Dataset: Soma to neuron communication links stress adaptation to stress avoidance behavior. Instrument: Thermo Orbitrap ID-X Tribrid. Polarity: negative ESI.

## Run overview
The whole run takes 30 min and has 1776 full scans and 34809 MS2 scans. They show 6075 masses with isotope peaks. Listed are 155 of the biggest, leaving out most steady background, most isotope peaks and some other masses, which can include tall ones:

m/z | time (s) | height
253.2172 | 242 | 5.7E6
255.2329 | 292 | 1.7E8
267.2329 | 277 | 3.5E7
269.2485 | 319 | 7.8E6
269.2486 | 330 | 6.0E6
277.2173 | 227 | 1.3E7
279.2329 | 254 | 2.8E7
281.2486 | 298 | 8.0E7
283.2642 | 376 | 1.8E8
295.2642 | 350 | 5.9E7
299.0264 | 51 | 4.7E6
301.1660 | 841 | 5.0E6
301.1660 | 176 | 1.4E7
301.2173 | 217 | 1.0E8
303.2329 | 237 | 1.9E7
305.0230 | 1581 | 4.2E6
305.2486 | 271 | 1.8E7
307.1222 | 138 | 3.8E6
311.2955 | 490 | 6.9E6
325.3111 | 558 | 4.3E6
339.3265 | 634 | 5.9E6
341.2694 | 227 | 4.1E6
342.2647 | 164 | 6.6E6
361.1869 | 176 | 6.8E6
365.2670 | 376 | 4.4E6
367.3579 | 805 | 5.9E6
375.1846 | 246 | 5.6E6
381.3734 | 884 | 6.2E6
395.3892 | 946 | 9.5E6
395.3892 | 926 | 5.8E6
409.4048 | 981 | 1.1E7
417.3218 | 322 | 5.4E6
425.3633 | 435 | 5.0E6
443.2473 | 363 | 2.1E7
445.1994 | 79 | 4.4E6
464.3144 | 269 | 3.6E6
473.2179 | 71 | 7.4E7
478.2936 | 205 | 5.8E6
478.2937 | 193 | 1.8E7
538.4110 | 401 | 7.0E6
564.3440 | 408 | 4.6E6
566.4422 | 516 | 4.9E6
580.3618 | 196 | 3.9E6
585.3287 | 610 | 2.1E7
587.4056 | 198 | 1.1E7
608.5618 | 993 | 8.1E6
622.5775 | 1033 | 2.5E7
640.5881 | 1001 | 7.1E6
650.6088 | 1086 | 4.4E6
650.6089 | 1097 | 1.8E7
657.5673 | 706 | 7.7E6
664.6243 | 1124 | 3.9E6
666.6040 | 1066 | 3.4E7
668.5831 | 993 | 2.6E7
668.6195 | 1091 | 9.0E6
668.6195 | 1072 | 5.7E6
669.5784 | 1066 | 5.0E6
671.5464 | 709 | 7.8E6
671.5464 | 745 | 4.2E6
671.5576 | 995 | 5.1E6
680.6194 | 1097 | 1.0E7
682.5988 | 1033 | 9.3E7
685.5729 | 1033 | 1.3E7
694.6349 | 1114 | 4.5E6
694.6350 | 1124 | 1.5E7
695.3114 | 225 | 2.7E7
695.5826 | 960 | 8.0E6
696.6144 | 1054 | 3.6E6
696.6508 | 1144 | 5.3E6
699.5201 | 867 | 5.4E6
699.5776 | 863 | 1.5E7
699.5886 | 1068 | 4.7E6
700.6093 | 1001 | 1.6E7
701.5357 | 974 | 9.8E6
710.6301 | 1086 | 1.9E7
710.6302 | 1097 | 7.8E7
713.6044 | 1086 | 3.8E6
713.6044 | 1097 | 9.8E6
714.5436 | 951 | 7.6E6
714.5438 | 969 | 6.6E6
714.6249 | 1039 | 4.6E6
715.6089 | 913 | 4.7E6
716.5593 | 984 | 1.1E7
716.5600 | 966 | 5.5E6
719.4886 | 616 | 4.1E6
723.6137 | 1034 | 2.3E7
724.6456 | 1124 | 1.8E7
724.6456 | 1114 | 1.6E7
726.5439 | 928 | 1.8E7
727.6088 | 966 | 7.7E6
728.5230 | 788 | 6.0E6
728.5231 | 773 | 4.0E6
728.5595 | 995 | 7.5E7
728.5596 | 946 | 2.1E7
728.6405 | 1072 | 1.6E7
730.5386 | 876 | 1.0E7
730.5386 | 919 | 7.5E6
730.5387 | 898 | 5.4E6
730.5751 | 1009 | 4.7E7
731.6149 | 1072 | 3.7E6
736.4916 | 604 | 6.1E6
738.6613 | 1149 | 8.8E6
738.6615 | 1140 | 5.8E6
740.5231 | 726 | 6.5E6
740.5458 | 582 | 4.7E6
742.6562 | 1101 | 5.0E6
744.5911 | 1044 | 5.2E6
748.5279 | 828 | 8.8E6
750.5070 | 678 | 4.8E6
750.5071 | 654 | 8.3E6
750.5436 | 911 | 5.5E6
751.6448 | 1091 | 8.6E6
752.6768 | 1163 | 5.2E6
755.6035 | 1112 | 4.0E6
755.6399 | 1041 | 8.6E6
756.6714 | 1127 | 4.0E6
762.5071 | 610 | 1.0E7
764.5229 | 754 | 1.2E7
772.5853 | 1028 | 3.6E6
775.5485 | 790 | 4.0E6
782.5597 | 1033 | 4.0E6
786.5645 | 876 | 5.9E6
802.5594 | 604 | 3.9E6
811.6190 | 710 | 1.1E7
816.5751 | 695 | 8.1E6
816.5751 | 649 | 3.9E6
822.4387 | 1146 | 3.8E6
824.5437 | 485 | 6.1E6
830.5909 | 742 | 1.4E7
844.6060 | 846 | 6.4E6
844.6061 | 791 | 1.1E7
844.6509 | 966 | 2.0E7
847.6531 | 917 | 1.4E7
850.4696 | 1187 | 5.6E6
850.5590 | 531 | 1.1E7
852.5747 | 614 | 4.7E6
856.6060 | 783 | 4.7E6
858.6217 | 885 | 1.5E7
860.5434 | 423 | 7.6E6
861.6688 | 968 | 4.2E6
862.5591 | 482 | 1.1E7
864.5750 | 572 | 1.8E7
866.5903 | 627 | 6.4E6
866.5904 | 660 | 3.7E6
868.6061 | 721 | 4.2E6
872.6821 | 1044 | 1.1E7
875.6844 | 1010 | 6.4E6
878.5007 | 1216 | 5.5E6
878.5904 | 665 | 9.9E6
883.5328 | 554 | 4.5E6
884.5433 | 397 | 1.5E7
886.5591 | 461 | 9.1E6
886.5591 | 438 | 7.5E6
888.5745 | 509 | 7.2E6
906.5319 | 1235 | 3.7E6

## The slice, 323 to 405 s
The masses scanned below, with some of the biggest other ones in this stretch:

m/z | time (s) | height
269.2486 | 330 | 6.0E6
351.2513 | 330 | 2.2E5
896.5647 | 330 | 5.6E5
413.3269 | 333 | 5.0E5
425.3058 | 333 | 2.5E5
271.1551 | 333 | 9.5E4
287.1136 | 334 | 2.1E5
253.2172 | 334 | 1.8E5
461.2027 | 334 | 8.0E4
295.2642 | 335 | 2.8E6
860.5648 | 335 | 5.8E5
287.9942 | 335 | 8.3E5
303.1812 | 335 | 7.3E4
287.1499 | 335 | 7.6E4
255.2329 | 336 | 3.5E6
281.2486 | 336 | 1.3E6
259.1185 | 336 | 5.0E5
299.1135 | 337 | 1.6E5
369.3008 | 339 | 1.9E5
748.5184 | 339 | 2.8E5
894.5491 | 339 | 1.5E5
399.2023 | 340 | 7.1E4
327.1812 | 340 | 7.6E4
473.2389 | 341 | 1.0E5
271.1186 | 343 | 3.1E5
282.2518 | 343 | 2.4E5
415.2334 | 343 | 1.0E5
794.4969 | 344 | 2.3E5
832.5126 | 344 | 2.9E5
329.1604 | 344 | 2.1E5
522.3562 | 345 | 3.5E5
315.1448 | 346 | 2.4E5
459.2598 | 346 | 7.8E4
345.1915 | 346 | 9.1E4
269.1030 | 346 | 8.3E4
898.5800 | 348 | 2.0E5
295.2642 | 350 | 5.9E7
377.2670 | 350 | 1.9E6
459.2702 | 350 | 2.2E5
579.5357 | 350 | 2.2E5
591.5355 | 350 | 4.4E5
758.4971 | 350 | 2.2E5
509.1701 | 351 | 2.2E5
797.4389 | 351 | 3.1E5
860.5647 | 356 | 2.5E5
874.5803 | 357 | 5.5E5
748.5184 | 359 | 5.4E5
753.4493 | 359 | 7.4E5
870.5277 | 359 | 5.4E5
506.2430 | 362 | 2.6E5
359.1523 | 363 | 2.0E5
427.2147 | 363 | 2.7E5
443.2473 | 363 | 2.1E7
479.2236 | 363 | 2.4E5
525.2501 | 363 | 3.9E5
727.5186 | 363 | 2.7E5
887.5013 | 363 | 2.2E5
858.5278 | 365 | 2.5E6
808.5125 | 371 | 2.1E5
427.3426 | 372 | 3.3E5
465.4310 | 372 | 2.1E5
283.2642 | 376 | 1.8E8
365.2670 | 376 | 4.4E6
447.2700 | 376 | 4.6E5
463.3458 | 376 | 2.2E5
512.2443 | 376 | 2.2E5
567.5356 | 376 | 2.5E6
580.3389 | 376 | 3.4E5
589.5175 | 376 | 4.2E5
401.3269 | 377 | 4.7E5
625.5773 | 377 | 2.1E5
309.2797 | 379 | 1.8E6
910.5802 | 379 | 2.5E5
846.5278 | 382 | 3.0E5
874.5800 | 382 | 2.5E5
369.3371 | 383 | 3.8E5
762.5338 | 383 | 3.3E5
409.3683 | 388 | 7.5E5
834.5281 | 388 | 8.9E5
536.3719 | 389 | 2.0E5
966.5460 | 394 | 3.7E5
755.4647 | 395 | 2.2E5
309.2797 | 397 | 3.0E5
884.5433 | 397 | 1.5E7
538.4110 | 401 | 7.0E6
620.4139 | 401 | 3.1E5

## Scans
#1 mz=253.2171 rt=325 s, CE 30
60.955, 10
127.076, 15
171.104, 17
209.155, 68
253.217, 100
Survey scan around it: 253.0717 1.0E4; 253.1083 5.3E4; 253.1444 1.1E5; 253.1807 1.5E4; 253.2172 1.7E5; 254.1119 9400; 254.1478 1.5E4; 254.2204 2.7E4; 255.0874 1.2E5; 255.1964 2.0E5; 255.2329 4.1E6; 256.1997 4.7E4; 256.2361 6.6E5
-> Ion formula C16H29O2-; adduct and structure open.
Fragment ions:
- m/z 127.076 C7H11O2-
- m/z 209.155 C13H21O2- (C3H8 lost)
- m/z 253.217 precursor

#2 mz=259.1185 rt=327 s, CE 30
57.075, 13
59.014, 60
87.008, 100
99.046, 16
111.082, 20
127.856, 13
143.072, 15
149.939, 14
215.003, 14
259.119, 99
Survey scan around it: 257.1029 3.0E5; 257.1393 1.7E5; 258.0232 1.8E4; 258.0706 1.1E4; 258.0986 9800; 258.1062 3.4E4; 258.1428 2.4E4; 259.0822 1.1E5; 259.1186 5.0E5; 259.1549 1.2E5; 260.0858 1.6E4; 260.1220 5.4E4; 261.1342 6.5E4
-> Ion formula C12H19O6-; adduct and structure open.
Fragment ions:
- m/z 59.014 C2H3O2-
- m/z 87.008 C3H3O3-
- m/z 99.046 C5H7O2-
- m/z 111.082 C7H11O-
- m/z 143.072 C7H11O3-
- m/z 259.119 precursor

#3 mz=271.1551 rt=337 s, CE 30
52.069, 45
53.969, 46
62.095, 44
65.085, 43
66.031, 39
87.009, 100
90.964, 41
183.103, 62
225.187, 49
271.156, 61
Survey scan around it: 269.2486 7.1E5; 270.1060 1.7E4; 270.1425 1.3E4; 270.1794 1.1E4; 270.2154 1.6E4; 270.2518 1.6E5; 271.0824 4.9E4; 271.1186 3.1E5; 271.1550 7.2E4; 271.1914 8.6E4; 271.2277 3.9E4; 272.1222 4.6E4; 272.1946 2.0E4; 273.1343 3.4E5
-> Tentative composition C14H23O5-. This scan alone may not settle the call. The spectrum may be mixed.

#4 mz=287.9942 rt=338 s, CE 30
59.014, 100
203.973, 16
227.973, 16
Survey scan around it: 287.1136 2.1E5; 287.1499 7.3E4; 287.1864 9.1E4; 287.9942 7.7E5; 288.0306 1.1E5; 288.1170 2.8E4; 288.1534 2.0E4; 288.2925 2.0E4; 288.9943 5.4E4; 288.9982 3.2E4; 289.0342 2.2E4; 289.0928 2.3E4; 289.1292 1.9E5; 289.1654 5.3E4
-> Mass differences fit C2H4O2 to 227.973. Tentative formulas, best first: C8H8N3O5P2- 0.68; C6H11NO8PS- 0.25. If right, neutral C8H9N3O5P2, [M-H]-. If C8H8N3O5P2-: fragments: 227.973 C6H4N3O3P2-, 203.973 C4H4N3O3P2-, 59.014 C2H3O2-. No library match.

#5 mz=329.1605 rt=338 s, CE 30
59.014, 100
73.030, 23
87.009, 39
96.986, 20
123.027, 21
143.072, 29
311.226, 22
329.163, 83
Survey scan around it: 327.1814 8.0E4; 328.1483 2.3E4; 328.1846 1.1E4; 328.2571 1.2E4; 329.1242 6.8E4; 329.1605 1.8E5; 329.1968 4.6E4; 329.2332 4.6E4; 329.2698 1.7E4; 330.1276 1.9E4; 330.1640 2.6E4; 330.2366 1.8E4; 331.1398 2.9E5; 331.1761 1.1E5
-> Tentative formulas, best first: C16H25O7- 0.83. If C16H25O7-: fragment formulas: 143.072 C7H11O3-, 87.009 C3H3O3-, 73.030 C3H5O2-, 59.014 C2H3O2-. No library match. The spectrum may be mixed.

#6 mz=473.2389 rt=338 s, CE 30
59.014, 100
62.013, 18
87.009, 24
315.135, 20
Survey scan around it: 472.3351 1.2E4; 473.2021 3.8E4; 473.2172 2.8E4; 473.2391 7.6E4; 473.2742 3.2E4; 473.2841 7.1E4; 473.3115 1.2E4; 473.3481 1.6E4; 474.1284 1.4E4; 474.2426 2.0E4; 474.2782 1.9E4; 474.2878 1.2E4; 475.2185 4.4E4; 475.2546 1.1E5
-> Tentative composition C23H37O10-. This scan alone may not settle the call. The spectrum may be mixed.
Fragment ions:
- m/z 59.014 C2H3O2-
- m/z 87.009 C3H3O3-

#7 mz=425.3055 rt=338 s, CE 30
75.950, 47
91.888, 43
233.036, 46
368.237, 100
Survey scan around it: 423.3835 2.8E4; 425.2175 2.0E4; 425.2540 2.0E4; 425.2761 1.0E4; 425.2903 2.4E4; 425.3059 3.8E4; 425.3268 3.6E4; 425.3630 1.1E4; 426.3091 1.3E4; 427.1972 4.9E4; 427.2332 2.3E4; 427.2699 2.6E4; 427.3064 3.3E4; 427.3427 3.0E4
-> Tentative composition C28H41O3-. This scan alone may not settle the call. The spectrum may be mixed.

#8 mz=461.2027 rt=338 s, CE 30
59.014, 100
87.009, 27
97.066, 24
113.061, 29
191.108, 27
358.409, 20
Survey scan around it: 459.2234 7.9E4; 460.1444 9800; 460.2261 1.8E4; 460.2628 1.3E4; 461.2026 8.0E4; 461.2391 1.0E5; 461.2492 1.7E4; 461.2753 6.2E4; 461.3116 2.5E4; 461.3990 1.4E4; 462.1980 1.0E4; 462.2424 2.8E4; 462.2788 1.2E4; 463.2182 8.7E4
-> Ion formula C21H33O11-; adduct and structure open. This scan alone may not settle the call. The spectrum may be mixed.
Fragment ions:
- m/z 59.014 C2H3O2-
- m/z 87.009 C3H3O3-
- m/z 97.066 C6H9O-
- m/z 113.061 C6H9O2-
- m/z 191.108 C12H15O2-

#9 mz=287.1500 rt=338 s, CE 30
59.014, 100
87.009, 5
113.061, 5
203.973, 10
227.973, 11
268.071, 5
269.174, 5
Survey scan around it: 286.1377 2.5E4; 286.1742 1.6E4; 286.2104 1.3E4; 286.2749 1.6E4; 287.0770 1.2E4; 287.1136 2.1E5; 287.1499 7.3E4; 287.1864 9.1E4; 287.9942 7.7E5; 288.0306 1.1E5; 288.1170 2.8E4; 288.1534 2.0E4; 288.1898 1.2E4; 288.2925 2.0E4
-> Tentative composition C14H23O6-. The spectrum may be mixed.
Fragment ions:
- m/z 59.014 C2H3O2-
- m/z 87.009 C3H3O3-
- m/z 113.061 C6H9O2-

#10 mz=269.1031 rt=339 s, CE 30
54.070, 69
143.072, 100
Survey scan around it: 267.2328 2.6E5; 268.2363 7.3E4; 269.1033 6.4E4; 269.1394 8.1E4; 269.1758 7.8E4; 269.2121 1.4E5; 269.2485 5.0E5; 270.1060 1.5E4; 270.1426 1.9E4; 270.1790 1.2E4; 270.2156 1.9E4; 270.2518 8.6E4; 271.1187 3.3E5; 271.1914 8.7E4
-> Tentative composition C13H17O6-. This ion alone may not settle the call. The spectrum may be mixed.
Fragment ions:
- m/z 143.072 C7H11O3-

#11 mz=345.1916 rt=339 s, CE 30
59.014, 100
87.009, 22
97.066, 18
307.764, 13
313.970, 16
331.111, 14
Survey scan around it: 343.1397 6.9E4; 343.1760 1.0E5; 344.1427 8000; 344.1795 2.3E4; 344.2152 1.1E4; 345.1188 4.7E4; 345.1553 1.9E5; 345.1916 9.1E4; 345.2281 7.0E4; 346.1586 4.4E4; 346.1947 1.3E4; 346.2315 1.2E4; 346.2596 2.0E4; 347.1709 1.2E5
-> Tentative composition C17H29O7-. The spectrum may be mixed.
Fragment ions:
- m/z 59.014 C2H3O2-
- m/z 87.009 C3H3O3-
- m/z 97.066 C6H9O-

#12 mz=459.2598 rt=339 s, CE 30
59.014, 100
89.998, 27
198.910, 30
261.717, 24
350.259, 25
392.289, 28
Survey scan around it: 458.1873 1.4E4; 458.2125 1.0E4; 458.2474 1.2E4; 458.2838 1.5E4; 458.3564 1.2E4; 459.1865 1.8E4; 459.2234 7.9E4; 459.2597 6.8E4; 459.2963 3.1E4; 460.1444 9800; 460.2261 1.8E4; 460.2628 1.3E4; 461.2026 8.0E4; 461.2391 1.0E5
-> Tentative composition C23H39O9-. This ion alone may not settle the call. The spectrum may be mixed.

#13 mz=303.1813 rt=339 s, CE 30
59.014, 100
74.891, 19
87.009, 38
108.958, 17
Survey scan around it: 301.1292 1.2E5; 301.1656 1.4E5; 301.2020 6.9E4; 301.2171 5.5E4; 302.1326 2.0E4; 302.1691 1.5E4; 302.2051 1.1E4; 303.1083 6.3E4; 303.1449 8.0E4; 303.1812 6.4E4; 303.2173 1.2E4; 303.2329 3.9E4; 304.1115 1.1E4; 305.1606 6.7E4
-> Tentative composition C15H27O6-. The spectrum may be mixed.
Fragment ions:
- m/z 59.014 C2H3O2-
- m/z 87.009 C3H3O3-

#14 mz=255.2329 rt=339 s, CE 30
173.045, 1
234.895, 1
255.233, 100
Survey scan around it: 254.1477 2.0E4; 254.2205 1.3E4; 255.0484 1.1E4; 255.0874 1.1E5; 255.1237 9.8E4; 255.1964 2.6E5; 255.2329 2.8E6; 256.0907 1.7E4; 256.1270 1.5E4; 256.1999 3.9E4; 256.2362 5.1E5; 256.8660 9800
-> Tentative composition C16H31O2-. This scan alone may not settle the call.

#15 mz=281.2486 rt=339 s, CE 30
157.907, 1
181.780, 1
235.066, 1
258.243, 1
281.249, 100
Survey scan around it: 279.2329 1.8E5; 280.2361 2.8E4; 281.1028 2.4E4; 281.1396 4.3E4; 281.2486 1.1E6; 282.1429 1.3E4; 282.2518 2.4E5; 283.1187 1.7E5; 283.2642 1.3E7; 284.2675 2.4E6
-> Tentative composition C18H33O2-. This scan alone may not settle the call.

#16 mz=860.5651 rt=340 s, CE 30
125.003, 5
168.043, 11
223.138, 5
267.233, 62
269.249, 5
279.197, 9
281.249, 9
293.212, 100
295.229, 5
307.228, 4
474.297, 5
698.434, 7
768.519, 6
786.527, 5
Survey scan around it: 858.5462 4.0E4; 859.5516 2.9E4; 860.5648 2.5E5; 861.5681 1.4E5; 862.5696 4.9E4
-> A weak lead: PC 36:3;O2, C44H82NO10P, [M+HCOO]-.
Fragment ions:
- m/z 168.043 C4H11NO4P-
- m/z 267.233 C17H31O2-
- m/z 269.249 C17H33O2-
- m/z 279.197 C17H27O3-
- m/z 281.249 C18H33O2-
- m/z 293.212 C18H29O3-
- m/z 307.228 C19H31O3-
- m/z 768.519 C42H75NO9P- (C3H8O3 lost)
- m/z 786.527 C42H77NO10P- (C3H6O2 lost)

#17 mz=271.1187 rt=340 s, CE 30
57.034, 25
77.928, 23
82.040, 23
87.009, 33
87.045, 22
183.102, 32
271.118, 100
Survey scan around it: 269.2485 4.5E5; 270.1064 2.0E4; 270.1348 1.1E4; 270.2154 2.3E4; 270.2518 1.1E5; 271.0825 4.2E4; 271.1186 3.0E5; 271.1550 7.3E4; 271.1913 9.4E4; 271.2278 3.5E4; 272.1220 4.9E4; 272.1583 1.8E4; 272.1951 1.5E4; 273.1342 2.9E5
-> Ion formula C13H19O6-; adduct and structure open. This scan alone may not settle the call.
Fragment ions:
- m/z 57.034 C3H5O-
- m/z 87.009 C3H3O3-
- m/z 87.045 C4H7O2-
- m/z 183.102 C10H15O3- (C3H4O3 lost)
- m/z 271.118 precursor

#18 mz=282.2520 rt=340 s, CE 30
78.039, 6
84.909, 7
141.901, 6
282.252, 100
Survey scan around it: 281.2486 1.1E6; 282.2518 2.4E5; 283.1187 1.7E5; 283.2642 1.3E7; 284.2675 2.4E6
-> Tentative composition C18H33O2-. The selected precursor is its M+1 isotope peak.

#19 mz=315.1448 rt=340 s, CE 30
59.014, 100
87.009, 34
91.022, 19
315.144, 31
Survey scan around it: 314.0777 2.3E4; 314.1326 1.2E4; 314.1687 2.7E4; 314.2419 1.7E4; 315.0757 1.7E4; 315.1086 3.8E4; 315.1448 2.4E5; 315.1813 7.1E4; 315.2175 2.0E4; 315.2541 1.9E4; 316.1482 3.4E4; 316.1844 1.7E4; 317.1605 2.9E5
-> Ion formula C15H23O7-; adduct and structure open. This scan alone may not settle the call.
Fragment ions:
- m/z 59.014 C2H3O2-
- m/z 87.009 C3H3O3-
- m/z 315.144 precursor

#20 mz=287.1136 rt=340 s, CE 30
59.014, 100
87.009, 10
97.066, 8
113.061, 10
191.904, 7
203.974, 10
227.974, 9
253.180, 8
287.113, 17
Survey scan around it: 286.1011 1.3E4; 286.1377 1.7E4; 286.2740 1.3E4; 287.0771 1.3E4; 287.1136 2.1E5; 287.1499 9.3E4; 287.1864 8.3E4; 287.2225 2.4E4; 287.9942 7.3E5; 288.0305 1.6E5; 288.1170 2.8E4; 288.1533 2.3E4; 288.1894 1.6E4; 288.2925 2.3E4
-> Tentative composition C13H19O7-. The spectrum may be mixed.
Fragment ions:
- m/z 59.014 C2H3O2-
- m/z 87.009 C3H3O3-
- m/z 97.066 C6H9O-
- m/z 113.061 C6H9O2-
- m/z 287.113 precursor

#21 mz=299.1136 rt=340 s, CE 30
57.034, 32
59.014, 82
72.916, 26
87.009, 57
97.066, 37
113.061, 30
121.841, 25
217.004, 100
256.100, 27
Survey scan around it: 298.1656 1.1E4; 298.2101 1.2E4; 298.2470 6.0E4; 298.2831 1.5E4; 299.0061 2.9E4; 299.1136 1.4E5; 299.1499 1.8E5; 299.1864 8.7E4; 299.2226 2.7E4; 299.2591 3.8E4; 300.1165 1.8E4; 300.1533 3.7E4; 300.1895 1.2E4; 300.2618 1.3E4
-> Tentative composition C14H19O7-. This scan alone may not settle the call. The spectrum may be mixed.
Fragment ions:
- m/z 57.034 C3H5O-
- m/z 59.014 C2H3O2-
- m/z 87.009 C3H3O3-
- m/z 97.066 C6H9O-
- m/z 113.061 C6H9O2-

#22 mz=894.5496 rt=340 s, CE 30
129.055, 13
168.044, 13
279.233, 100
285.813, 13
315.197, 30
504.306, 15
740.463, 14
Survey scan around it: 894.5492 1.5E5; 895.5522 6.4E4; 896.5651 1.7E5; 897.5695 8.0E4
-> Tentative composition C48H81NO12P-. This scan alone may not settle the call.
Fragment ions:
- m/z 129.055 C6H9O3-
- m/z 168.044 C4H11NO4P-
- m/z 279.233 C18H31O2-
- m/z 315.197 C20H27O3-
- m/z 740.463 C40H69O10P-•

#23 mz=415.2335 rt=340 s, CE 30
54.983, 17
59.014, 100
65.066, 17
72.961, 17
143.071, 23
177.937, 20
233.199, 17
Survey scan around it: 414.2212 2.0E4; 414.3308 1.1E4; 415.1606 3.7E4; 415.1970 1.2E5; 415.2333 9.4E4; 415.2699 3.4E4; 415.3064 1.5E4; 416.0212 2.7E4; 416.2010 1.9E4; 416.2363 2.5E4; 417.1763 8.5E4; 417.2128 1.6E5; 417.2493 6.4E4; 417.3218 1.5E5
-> Ion formula C21H35O8-; adduct and structure open. This scan alone may not settle the call. The spectrum may be mixed.
Fragment ions:
- m/z 59.014 C2H3O2-
- m/z 143.071 C7H11O3-

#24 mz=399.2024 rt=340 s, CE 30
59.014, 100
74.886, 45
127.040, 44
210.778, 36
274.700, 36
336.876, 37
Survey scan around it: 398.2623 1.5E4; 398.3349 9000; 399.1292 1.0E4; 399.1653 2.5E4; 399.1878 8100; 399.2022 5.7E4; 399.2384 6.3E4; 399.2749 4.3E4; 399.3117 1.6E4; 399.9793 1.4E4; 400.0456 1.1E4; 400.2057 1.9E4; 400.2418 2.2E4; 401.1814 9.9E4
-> Tentative composition C20H31O8-. This scan alone may not settle the call. Some main peaks are unassigned, so the spectrum may be mixed. The spectrum may be mixed.

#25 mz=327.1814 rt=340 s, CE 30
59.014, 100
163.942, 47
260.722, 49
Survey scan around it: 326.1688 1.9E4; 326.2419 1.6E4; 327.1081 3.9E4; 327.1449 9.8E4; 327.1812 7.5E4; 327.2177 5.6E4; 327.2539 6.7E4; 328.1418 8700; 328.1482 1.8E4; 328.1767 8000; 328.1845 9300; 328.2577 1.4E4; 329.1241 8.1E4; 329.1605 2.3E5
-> Tentative composition C17H27O6-. This scan alone may not settle the call. The spectrum may be mixed.
Fragment ions:
- m/z 59.014 C2H3O2-

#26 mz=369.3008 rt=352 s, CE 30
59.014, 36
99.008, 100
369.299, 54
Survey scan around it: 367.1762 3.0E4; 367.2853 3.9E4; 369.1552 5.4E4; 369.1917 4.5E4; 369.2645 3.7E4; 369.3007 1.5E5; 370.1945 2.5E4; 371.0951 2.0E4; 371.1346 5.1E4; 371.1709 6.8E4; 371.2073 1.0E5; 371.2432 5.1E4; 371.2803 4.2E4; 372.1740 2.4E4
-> C22H41O4-; most likely C22H42O4 as [M-H]-. No structure assigned.
Fragment ions:
- m/z 59.014 C2H3O2-
- m/z 99.008 C4H3O3-
- m/z 369.299 precursor
Possible structures for C22H42O4 [M-H]- (probability):
- 4-octadecoxy-4-oxobutanoic acid, CCCCCCCCCCCCCCCCCCOC(=O)CCC(=O)O, p=30%
- 4-(16-methylheptadecoxy)-4-oxobutanoic acid, CC(C)CCCCCCCCCCCCCCCOC(=O)CCC(=O)O, p=9%
- not listed, p=61%

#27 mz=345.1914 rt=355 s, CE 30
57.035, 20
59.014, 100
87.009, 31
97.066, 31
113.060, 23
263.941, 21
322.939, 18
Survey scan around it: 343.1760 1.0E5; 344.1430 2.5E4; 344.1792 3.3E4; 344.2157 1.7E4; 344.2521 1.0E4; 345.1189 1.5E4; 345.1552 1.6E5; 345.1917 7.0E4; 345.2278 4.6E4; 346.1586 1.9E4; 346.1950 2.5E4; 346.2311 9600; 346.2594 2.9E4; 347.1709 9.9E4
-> Ion formula C17H29O7-; adduct and structure open.
Fragment ions:
- m/z 57.035 C3H5O-
- m/z 59.014 C2H3O2-
- m/z 87.009 C3H3O3-
- m/z 97.066 C6H9O-
- m/z 113.060 C6H9O2-

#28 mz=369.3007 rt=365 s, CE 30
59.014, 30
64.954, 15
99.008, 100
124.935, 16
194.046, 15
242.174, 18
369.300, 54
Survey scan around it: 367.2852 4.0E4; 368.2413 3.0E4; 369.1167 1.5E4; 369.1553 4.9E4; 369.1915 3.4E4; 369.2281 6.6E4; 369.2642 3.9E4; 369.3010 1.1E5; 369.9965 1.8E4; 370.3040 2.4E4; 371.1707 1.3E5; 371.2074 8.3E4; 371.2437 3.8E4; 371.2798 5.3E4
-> Ion formula C22H41O4-; adduct and structure open.
Fragment ions:
- m/z 59.014 C2H3O2-
- m/z 99.008 C4H3O3-
- m/z 369.300 precursor
Possible structures for C22H42O4 [M-H]- (probability):
- 4-octadecoxy-4-oxobutanoic acid, CCCCCCCCCCCCCCCCCCOC(=O)CCC(=O)O, p=38%
- 4-(16-methylheptadecoxy)-4-oxobutanoic acid, CC(C)CCCCCCCCCCCCCCCOC(=O)CCC(=O)O, p=16%
- 4-octadecan-9-yloxy-4-oxobutanoic acid, CCCCCCCCCC(CCCCCCCC)OC(=O)CCC(=O)O, p=5%
- not listed, p=41%

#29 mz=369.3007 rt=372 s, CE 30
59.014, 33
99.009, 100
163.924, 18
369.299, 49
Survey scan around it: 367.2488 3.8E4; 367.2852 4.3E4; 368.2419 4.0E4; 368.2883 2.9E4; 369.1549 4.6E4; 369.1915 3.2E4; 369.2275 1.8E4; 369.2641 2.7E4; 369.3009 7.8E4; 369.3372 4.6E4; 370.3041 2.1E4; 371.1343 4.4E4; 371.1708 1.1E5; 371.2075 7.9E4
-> C22H41O4-; most likely C22H42O4 as [M-H]-. No structure assigned. The spectrum may be mixed.
Fragment ions:
- m/z 59.014 C2H3O2-
- m/z 99.009 C4H3O3-
- m/z 369.299 precursor
Possible structures for C22H42O4 [M-H]- (probability):
- 4-octadecoxy-4-oxobutanoic acid, CCCCCCCCCCCCCCCCCCOC(=O)CCC(=O)O, p=34%
- 4-(16-methylheptadecoxy)-4-oxobutanoic acid, CC(C)CCCCCCCCCCCCCCCOC(=O)CCC(=O)O, p=20%
- 4-octadecan-9-yloxy-4-oxobutanoic acid, CCCCCCCCCC(CCCCCCCC)OC(=O)CCC(=O)O, p=7%
- not listed, p=39%

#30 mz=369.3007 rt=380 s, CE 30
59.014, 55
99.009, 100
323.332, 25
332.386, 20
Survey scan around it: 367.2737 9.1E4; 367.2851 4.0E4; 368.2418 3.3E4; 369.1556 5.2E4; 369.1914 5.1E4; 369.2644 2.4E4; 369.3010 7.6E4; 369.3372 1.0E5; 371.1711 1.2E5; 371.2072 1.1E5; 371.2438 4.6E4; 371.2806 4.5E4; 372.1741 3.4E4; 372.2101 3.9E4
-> Tentative composition C22H41O4-. The spectrum may be mixed.
Fragment ions:
- m/z 59.014 C2H3O2-
- m/z 99.009 C4H3O3-
Possible structures for C22H42O4 [M-H]- (probability):
- 4-octadecoxy-4-oxobutanoic acid, CCCCCCCCCCCCCCCCCCOC(=O)CCC(=O)O, p=31%
- 4-(16-methylheptadecoxy)-4-oxobutanoic acid, CC(C)CCCCCCCCCCCCCCCOC(=O)CCC(=O)O, p=7%
- not listed, p=62%

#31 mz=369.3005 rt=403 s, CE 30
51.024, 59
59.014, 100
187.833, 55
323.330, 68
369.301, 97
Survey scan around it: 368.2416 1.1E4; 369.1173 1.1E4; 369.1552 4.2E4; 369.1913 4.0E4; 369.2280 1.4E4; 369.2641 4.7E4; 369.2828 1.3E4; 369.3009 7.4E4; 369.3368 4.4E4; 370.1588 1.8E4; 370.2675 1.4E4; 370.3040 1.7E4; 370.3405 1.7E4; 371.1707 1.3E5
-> Ion formula C22H41O4-; adduct and structure open.
Fragment ions:
- m/z 51.024 C4H3-
- m/z 59.014 C2H3O2-
- m/z 369.301 precursor

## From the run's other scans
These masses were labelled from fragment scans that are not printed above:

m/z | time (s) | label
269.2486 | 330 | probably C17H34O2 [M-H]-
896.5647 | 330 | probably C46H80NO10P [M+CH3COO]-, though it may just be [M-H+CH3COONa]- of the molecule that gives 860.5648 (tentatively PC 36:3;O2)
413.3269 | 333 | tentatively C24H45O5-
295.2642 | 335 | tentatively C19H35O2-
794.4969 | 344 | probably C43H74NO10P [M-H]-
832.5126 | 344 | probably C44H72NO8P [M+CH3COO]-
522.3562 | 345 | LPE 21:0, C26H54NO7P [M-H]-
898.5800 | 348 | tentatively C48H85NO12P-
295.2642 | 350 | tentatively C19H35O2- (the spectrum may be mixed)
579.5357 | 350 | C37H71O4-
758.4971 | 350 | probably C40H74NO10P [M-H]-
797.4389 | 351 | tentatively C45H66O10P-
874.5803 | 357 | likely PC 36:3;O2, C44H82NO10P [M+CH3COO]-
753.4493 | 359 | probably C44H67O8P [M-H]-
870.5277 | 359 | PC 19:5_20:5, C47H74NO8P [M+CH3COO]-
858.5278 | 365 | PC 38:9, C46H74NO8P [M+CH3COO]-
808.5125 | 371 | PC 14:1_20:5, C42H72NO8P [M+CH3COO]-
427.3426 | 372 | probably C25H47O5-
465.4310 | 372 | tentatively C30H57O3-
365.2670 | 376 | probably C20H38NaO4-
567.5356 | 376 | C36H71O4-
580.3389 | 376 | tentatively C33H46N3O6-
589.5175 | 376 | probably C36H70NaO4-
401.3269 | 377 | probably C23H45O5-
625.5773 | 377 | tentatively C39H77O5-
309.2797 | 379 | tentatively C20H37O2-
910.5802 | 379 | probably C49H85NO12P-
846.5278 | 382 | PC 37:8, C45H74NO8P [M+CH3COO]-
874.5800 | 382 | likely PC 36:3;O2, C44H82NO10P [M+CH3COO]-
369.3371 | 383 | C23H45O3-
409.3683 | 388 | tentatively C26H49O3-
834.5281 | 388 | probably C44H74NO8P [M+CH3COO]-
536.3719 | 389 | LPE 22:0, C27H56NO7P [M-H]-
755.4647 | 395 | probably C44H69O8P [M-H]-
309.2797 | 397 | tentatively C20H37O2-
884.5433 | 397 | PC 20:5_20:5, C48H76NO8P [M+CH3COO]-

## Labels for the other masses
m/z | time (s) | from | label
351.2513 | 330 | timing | probably [M-H+CH3COONa]- of the molecule that gives 269.2486 (C17H34O2)
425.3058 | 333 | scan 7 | tentatively C28H41O3- (the spectrum may be mixed)
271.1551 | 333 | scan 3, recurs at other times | tentatively C14H23O5- (the spectrum may be mixed) (perhaps background, or a peak's tail)
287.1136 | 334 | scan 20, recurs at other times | tentatively C13H19O7- (the spectrum may be mixed) (perhaps background, or a peak's tail)
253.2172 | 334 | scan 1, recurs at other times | C16H29O2- (perhaps background, or a peak's tail)
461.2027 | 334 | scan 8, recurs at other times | probably C21H33O11- (the spectrum may be mixed) (perhaps background, or a peak's tail)
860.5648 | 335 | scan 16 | tentatively PC 36:3;O2, C44H82NO10P [M+HCOO]-
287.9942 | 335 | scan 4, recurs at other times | unlabelled (perhaps background, or a peak's tail)
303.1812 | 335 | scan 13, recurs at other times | tentatively C15H27O6- (the spectrum may be mixed) (perhaps background, or a peak's tail)
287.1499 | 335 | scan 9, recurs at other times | tentatively C14H23O6- (the spectrum may be mixed) (perhaps background, or a peak's tail)
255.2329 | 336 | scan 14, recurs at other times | tentatively C16H31O2- (perhaps background, or a peak's tail)
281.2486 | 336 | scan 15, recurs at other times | tentatively C18H33O2- (perhaps background, or a peak's tail)
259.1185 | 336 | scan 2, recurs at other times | C12H19O6- (perhaps background, or a peak's tail)
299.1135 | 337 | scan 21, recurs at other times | tentatively C14H19O7- (the spectrum may be mixed) (perhaps background, or a peak's tail)
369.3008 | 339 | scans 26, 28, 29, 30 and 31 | probably C22H42O4 [M-H]-
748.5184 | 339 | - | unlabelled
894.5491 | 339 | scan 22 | tentatively C48H81NO12P-
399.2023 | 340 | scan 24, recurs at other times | tentatively C20H31O8- (the spectrum may be mixed) (perhaps background, or a peak's tail)
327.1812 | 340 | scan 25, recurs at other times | tentatively C17H27O6- (the spectrum may be mixed) (perhaps background, or a peak's tail)
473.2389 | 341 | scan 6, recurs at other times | tentatively C23H37O10- (the spectrum may be mixed) (perhaps background, or a peak's tail)
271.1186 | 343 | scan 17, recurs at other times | probably C13H19O6- (perhaps background, or a peak's tail)
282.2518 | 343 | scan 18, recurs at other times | perhaps an isotope peak of C18H33O2- (perhaps background, or a peak's tail)
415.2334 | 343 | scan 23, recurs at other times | probably C21H35O8- (the spectrum may be mixed) (perhaps background, or a peak's tail)
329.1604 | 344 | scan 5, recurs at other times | unlabelled (perhaps background, or a peak's tail)
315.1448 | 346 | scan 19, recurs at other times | probably C15H23O7- (perhaps background, or a peak's tail)
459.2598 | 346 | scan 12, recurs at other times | tentatively C23H39O9- (the spectrum may be mixed) (perhaps background, or a peak's tail)
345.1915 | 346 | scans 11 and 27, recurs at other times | tentatively C17H29O7- (the spectrum may be mixed) (perhaps background, or a peak's tail)
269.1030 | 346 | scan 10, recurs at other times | tentatively C13H17O6- (the spectrum may be mixed) (perhaps background, or a peak's tail)
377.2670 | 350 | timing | probably [M-H+CH3COONa]- of the molecule that gives 295.2642 (tentatively C19H36O2)
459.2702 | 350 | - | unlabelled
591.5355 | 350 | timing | probably [2M-H]- of the molecule that gives 295.2642 (tentatively C19H36O2)
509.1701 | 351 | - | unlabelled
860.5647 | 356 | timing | probably [M+HCOO]- of the molecule that gives 874.5803 (likely PC 36:3;O2)
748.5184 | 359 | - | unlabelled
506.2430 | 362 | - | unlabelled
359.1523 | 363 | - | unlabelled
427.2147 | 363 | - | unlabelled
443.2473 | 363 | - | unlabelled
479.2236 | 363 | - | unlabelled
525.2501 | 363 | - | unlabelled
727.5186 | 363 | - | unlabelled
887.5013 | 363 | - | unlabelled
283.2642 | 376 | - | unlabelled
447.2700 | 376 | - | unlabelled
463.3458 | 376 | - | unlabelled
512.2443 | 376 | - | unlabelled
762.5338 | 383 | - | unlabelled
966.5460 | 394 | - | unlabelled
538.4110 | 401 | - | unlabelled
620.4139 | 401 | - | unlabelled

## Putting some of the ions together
- At 330 s, 2 masses probably come from one molecule, C17H34O2: 269.2486 [M-H]- and 351.2513 [M-H+CH3COONa]-.
- At 350 s, 3 masses probably come from one molecule, C19H36O2: 295.2642 [M-H]-, 377.2670 [M-H+CH3COONa]- and 591.5355 [2M-H]-.
- At 357 s, 2 masses probably come from one molecule, likely PC 36:3;O2 (C44H82NO10P): 874.5803 [M+CH3COO]- and 860.5647 [M+HCOO]-.